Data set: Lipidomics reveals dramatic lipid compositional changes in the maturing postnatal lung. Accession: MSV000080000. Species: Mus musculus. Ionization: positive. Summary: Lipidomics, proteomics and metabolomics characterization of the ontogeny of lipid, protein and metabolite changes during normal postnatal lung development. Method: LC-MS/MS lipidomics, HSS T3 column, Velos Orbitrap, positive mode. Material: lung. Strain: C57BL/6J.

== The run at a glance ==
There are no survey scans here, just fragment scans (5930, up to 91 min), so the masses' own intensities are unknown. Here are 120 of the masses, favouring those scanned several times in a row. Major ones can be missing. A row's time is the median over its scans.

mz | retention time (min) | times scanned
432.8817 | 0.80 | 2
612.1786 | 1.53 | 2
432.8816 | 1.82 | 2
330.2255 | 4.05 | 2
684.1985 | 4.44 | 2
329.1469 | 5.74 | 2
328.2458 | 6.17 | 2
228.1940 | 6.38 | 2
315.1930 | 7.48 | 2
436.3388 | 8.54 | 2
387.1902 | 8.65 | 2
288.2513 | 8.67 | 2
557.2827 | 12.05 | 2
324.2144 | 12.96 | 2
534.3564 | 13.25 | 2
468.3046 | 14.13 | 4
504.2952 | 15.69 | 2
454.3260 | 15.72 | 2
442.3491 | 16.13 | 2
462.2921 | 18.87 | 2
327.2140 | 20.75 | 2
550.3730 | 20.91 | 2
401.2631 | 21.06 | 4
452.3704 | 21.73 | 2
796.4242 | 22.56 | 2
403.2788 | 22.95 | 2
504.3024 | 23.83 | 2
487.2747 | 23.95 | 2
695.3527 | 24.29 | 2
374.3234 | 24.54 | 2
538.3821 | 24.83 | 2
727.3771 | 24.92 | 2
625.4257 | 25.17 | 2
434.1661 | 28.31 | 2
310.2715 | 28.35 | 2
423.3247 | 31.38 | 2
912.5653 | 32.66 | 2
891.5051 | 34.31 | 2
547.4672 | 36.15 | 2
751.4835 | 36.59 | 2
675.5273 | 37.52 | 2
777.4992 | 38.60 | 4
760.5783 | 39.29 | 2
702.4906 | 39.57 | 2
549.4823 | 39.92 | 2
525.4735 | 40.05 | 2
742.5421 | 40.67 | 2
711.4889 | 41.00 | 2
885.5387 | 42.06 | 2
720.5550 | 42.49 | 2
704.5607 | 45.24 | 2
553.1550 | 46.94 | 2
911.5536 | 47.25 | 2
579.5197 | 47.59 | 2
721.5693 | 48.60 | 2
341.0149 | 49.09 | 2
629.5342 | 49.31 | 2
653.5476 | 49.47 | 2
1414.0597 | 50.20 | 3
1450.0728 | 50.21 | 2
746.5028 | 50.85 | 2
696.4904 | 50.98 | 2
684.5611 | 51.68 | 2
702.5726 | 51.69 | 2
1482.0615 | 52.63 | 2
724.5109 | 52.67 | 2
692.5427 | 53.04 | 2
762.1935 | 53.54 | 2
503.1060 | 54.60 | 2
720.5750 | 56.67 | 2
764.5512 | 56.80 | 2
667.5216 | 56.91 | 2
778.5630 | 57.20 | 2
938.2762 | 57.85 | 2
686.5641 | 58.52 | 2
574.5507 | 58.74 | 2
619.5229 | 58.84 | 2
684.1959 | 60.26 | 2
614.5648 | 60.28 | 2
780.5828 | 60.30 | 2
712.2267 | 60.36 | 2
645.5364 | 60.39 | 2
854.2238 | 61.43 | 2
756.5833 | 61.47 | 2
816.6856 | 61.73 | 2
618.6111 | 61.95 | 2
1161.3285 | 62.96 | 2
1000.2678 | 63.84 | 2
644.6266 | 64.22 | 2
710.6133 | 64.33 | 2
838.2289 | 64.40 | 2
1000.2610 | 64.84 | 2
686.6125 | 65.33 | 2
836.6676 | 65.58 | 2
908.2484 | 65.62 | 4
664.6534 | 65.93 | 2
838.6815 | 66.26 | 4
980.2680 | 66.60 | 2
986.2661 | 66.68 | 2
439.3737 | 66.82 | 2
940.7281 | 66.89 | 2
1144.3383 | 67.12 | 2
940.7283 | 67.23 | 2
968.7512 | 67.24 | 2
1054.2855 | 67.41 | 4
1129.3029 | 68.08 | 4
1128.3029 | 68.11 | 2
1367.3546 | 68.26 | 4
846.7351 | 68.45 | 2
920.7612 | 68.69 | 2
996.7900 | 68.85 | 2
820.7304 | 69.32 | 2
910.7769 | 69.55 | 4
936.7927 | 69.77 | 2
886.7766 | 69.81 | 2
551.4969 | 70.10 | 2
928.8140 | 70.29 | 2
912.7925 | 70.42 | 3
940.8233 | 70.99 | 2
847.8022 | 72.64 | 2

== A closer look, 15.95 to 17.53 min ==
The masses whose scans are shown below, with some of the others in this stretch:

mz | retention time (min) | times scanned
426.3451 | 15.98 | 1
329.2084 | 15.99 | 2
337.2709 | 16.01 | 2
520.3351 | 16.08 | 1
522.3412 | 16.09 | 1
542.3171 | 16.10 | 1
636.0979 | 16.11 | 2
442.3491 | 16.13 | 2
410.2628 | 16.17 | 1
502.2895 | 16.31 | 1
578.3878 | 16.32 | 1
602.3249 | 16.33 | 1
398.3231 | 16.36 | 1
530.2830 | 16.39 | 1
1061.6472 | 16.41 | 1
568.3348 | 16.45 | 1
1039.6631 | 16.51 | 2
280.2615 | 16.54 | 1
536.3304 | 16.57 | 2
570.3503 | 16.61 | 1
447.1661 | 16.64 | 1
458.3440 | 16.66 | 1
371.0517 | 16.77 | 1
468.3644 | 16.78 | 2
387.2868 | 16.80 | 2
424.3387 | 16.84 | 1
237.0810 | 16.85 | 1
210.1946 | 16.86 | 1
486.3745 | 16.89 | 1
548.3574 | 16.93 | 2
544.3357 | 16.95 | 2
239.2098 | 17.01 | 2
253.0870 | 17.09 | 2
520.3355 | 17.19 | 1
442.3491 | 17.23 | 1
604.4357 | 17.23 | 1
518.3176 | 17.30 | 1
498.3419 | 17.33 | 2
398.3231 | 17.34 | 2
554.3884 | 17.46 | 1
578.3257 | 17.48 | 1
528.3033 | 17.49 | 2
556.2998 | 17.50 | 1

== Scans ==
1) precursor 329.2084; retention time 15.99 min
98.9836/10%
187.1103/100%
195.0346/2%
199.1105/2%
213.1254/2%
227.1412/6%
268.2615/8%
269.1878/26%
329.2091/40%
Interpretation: C21H29O3+; most likely C21H28O3 as [M+H]+. No structure assigned. Confidence 0.97.
Candidates for C21H28O3 [M+H]+, with the chance of each: methyl 7-oxodehydroabietate, COC(=O)C1(C)CCCC2(C)c3ccc(C(C)C)cc3C(=O)CC12 49%; COC(=O)C1(C)CCCC2(C)c3cc(O)c(C(C)C)cc3C=CC12 14%; C=C(C)c1cc(O)cc2c1CCC1C(C)(C(=O)OC)CCCC21C 6%; something else 31%

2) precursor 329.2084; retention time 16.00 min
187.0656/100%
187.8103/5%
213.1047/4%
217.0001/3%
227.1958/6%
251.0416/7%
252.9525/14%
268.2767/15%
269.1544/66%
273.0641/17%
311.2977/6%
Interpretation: Composition C21H29O3+; not identified further. This scan alone may not settle the call. Some main peaks are unassigned, so the spectrum may be mixed.

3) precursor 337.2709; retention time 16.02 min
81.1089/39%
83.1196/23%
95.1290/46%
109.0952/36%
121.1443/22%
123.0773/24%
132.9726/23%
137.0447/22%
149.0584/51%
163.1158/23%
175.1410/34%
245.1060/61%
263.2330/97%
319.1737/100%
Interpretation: Best ion formula, uncertain: C21H37O3+. Some main peaks are unassigned, so the spectrum may be mixed.

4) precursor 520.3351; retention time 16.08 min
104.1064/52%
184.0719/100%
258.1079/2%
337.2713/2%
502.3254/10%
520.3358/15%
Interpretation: Fragment formulas: 502.3254 C26H49NO6P+, 184.0719 C5H15NO4P+, 104.1064 C5H14NO+. [M+H]+ of LPC 18:2, C26H50NO7P (rule-based lipid annotation).

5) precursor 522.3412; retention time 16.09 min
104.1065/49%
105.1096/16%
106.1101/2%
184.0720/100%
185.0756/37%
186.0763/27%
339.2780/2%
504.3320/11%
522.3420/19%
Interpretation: Mass differences fit H2O to 504.3320. Tentatively the lipid LPC 18:2 (C26H50NO7P, [M+H]+). The selected precursor is its M+2 isotope peak. Confidence 0.69.

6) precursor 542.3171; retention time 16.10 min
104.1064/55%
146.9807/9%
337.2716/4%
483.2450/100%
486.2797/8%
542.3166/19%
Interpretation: Appears at about the same time as scan 4, and the two masses fit one molecule, C26H50NO7P, as [M+H]+ there and [M+Na]+ here. The ion is then C26H50NNaO7P+.

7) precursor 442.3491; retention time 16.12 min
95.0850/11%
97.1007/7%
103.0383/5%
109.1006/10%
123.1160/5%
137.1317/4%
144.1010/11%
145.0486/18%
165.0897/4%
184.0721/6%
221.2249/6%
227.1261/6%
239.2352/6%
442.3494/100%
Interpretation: Small ions: 144.1010 C7H14NO2+, 123.1160 C9H15+, 109.1006 C8H13+, 97.1007 C7H13+, 95.0850 C7H11+.

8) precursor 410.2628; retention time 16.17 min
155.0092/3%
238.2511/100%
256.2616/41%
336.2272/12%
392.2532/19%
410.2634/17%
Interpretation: Fragment formulas: 256.2616 C16H34NO+, 238.2511 C16H32N+. [M+H]+ of LPE O-14:1, C19H40NO6P. Confidence 0.92.

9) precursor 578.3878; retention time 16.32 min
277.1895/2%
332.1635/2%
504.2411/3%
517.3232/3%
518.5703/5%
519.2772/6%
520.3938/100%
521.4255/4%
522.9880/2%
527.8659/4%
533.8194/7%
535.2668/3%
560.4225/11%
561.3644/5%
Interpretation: No confident match or formula.

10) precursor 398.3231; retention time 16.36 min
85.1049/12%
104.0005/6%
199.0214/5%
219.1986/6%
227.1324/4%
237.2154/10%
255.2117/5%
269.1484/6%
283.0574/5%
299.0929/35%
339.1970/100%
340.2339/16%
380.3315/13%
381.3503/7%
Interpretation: Composition C23H44NO4+; not identified further. This scan alone may not settle the call. Some main peaks are unassigned, so the spectrum may be mixed.

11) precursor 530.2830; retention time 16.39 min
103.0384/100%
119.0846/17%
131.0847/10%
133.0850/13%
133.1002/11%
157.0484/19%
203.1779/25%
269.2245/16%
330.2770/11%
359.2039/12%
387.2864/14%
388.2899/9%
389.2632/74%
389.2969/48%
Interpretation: C26H45NO8P+; most likely C26H44NO8P as [M+H]+. No structure assigned. Confidence 0.95. Class: Glycerophospholipids.
Candidates for C26H44NO8P [M+H]+, with the chance of each: CCCCCC=CCC=CCC=CCC=CCCCC(=O)OCC(COP(=O)(O)OCCN)OC=O (in silico) 7%; CCCCCC=CCC=CCC=CCC=CCCCC(=O)OC(COC=O)COP(=O)(O)OCCN (in silico) 6%; something else 87%

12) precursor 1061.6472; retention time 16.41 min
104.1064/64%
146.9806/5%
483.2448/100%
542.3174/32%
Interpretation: Assigned ions: 146.9806 C2H5NaO4P+, 104.1064 C5H14NO+. Composition C52H100N2NaO14P2+; not identified further. Confidence 0.91.

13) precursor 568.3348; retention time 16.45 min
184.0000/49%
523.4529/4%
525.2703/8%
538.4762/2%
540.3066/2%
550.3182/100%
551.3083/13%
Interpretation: Mass differences fit NH3 to 551.3083. Composition C30H51NO7P+; not identified further. This scan alone may not settle the call.

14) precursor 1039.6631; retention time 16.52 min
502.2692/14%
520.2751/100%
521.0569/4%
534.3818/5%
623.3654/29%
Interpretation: Best ion formula, uncertain: C52H101N2O14P2+. This scan alone may not settle the call. Some main peaks are unassigned, so the spectrum may be mixed.

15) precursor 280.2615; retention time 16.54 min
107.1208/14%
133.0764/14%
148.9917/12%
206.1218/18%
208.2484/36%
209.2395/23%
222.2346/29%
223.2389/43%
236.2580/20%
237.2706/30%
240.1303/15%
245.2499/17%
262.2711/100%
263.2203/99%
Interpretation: Best ion formula, uncertain: C18H34NO+. Some main peaks are unassigned, so the spectrum may be mixed.

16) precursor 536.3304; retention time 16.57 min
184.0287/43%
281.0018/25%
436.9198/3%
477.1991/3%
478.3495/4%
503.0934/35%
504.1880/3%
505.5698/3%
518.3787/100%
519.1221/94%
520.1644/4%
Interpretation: Composition C26H51NO8P+; not identified further. This scan alone may not settle the call. Some main peaks are unassigned, so the spectrum may be mixed.

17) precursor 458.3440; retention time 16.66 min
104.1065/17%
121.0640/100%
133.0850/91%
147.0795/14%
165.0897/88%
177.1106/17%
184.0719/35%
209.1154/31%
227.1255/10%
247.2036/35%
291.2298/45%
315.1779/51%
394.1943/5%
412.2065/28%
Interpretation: Fragment formulas: 165.0897 C10H13O2+, 121.0640 C8H9O+. Precursor ion composition C25H48NO6+; no structure assigned.

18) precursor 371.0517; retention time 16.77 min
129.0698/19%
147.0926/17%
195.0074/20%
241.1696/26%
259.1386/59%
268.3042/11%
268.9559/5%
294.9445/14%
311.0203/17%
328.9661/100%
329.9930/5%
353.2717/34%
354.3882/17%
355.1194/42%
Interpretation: Reads as metal adduct ion. This scan alone may not settle the call. Confidence 0.74.

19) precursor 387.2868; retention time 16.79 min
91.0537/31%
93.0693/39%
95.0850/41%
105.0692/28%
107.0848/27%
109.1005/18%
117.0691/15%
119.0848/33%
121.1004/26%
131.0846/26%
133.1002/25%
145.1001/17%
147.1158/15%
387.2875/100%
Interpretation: Composition C25H39O3+; not identified further. Confidence 0.99.

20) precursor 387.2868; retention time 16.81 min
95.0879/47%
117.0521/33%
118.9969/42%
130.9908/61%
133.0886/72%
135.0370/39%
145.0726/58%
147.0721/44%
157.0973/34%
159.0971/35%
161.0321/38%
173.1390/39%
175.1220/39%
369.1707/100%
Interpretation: Composition C25H39O3+; not identified further. This scan alone may not settle the call. Some main peaks are unassigned, so the spectrum may be mixed.

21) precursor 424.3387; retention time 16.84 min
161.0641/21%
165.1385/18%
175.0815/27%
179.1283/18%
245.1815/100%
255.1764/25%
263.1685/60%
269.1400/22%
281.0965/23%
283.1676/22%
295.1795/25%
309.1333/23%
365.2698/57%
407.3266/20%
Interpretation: Best ion formula, uncertain: C25H46NO4+.

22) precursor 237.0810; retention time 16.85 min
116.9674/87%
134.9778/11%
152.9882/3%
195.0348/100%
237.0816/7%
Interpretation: Reads as inorganic or metal-containing ion. Confidence 0.93.

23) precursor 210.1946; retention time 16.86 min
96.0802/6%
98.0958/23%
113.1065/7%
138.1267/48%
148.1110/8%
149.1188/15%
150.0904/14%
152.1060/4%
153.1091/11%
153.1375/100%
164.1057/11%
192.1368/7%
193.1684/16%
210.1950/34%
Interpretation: Mass differences fit NH3 to 193.1684. C12H24N3+; most likely C12H23N3 as [M+H]+. No structure assigned. Confidence 0.84.

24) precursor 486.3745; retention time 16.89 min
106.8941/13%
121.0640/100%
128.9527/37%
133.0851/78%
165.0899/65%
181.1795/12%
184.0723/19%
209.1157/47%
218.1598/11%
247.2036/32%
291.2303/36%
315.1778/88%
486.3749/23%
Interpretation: C27H52NO6+; most likely C27H48O6 as [M+NH4]+. No structure assigned. Confidence 0.93.

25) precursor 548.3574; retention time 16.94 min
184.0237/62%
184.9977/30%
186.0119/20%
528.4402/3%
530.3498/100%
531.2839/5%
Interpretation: Mass differences fit H2O to 530.3498. Formula candidates: C28H54NO7S+ 0.37.

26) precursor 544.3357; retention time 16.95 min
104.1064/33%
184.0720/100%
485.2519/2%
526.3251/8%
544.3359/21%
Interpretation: Lipid: LPC 20:4 (C28H50NO7P, [M+H]+).

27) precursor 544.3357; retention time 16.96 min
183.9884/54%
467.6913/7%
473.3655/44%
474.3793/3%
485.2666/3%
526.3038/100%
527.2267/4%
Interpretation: Best ion formula, uncertain: C28H51NO7P+. Confidence 0.76. Class: Glycerophospholipids.

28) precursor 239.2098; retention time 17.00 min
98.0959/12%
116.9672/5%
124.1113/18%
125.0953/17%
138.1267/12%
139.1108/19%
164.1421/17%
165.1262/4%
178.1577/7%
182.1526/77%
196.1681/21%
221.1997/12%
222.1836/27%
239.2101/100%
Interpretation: Fragments: 222.1836 C14H24NO+, 196.1681 C12H22NO+, 182.1526 C11H20NO+, 139.1108 C9H15O+. C14H27N2O+; most likely C14H26N2O as [M+H]+. No structure assigned. Confidence 0.72.

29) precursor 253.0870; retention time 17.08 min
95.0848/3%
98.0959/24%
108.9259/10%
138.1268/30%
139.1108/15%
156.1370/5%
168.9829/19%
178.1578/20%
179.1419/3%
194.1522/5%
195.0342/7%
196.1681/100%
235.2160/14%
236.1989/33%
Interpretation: Small ions: 139.1108 C9H15O+.

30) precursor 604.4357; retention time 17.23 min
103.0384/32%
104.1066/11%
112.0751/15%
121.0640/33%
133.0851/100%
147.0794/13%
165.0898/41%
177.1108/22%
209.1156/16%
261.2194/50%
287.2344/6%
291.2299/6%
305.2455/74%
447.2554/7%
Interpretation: Fragment formulas: 305.2455 C20H33O2+, 261.2194 C18H29O+, 165.0898 C10H13O2+. C32H62NO9+; most likely C32H58O9 as [M+NH4]+. No structure assigned. Confidence 0.91.
Candidates for C32H58O9 [M+NH4]+, with the chance of each: CCCCCCCCCCc1ccc(OCCOCCOCCOCCOCCOCCOCCOCCO)cc1 (in silico) 7%; CCCCCCCC(C)(C)c1ccc(OCCOCCOCCOCCOCCOCCOCCOCCO)cc1 (in silico) 4%; something else 89%

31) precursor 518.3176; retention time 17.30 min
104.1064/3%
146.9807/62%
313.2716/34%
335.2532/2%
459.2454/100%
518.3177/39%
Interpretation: Mass differences fit C3H9N to 459.2454. Tentatively the lipid LPC 16:0 (C24H50NO7P, [M+Na]+). Confidence 0.64.

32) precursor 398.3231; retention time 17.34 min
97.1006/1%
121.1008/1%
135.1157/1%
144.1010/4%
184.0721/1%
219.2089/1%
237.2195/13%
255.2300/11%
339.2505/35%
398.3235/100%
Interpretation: Peaks explained: 339.2505 C20H35O4+, 255.2300 C16H31O2+, 237.2195 C16H29O+, 144.1010 C7H14NO2+, 97.1006 C7H13+. Composition C23H44NO4+; not identified further. Confidence 1.00. Class: Fatty Acyls.

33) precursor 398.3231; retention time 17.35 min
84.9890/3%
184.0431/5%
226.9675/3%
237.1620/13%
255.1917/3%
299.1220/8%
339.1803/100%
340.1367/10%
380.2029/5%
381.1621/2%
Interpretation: Composition C23H44NO4+; not identified further. This scan alone may not settle the call. Some main peaks are unassigned, so the spectrum may be mixed.

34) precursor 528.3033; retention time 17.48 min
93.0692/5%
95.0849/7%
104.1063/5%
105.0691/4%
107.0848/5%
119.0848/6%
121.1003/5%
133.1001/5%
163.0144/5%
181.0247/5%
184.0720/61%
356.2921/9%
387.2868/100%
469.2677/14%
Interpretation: Assigned product ions: 387.2868 C25H39O3+, 184.0720 C5H15NO4P+. Composition C27H47NO7P+; not identified further. Confidence 1.00.

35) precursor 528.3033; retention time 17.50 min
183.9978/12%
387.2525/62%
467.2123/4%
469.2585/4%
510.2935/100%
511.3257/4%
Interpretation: Mass differences fit H2O to 510.2935. Probably LPE 22:5, C27H46NO7P, as [M+H]+. This scan alone may not settle the call. Confidence 0.78.

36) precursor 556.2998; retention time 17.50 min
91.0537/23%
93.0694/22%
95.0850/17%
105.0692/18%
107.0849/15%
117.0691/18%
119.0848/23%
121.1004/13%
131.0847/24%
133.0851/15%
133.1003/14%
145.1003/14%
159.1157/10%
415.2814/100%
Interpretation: Assigned product ions: 415.2814 C26H39O4+, 131.0847 C10H11+. Composition C28H47NO8P+; not identified further. Confidence 0.99.

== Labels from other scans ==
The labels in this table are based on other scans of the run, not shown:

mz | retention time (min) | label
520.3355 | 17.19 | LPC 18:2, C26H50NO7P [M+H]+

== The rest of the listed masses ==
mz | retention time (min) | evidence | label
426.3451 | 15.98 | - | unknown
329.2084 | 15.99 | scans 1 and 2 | probably C21H28O3 [M+H]+
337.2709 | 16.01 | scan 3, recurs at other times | tentatively C21H37O3+ (the spectrum may be mixed) (perhaps background, or a peak's tail)
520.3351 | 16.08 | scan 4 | LPC 18:2, C26H50NO7P [M+H]+
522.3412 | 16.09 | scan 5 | perhaps an isotope peak of C26H51NO7P+
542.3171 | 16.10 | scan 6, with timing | probably [M+Na]+ of the molecule that gives 520.3351 (LPC 18:2)
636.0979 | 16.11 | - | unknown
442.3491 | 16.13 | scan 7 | unknown
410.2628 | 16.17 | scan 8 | LPE O-14:1, C19H40NO6P [M+H]+
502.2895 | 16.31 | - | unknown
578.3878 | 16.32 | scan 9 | unknown
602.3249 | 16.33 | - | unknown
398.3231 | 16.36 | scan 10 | probably C23H44NO4+ (the spectrum may be mixed)
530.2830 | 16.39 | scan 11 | probably C26H44NO8P [M+H]+
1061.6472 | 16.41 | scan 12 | C52H100N2NaO14P2+
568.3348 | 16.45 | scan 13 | probably C30H51NO7P+
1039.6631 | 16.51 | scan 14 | tentatively C52H101N2O14P2+ (the spectrum may be mixed)
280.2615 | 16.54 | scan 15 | tentatively C18H34NO+ (the spectrum may be mixed)
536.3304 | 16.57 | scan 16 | probably C26H51NO8P+ (the spectrum may be mixed)
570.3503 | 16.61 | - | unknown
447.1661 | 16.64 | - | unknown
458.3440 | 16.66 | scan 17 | C25H48NO6+
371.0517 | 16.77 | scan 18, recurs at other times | probably a metal adduct ion (perhaps background, or a peak's tail)
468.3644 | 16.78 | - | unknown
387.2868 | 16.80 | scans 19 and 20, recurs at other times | C25H39O3+ (perhaps background, or a peak's tail)
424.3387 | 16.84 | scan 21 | tentatively C25H46NO4+
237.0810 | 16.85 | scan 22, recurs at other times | probably an inorganic or metal-containing ion (perhaps background, or a peak's tail)
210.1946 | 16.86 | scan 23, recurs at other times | probably C12H23N3 [M+H]+ (perhaps background, or a peak's tail)
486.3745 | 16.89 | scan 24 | probably C27H48O6 [M+NH4]+
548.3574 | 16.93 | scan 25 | unknown
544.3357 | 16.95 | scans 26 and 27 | LPC 20:4, C28H50NO7P [M+H]+
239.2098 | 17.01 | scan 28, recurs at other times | probably C14H26N2O [M+H]+ (perhaps background, or a peak's tail)
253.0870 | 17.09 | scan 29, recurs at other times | unknown (perhaps background, or a peak's tail)
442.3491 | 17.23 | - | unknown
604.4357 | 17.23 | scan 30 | probably C32H58O9 [M+NH4]+
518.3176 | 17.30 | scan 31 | tentatively LPC 16:0, C24H50NO7P [M+Na]+
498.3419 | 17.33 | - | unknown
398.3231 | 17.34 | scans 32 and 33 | C23H44NO4+
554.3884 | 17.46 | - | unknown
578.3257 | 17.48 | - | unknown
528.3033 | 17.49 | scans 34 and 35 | likely LPE 22:5, C27H46NO7P [M+H]+
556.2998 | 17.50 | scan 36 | C28H47NO8P+

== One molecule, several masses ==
- At 16.08 min, 2 masses probably come from one molecule, LPC 18:2 (C26H50NO7P): 520.3351 [M+H]+ and 542.3171 [M+Na]+.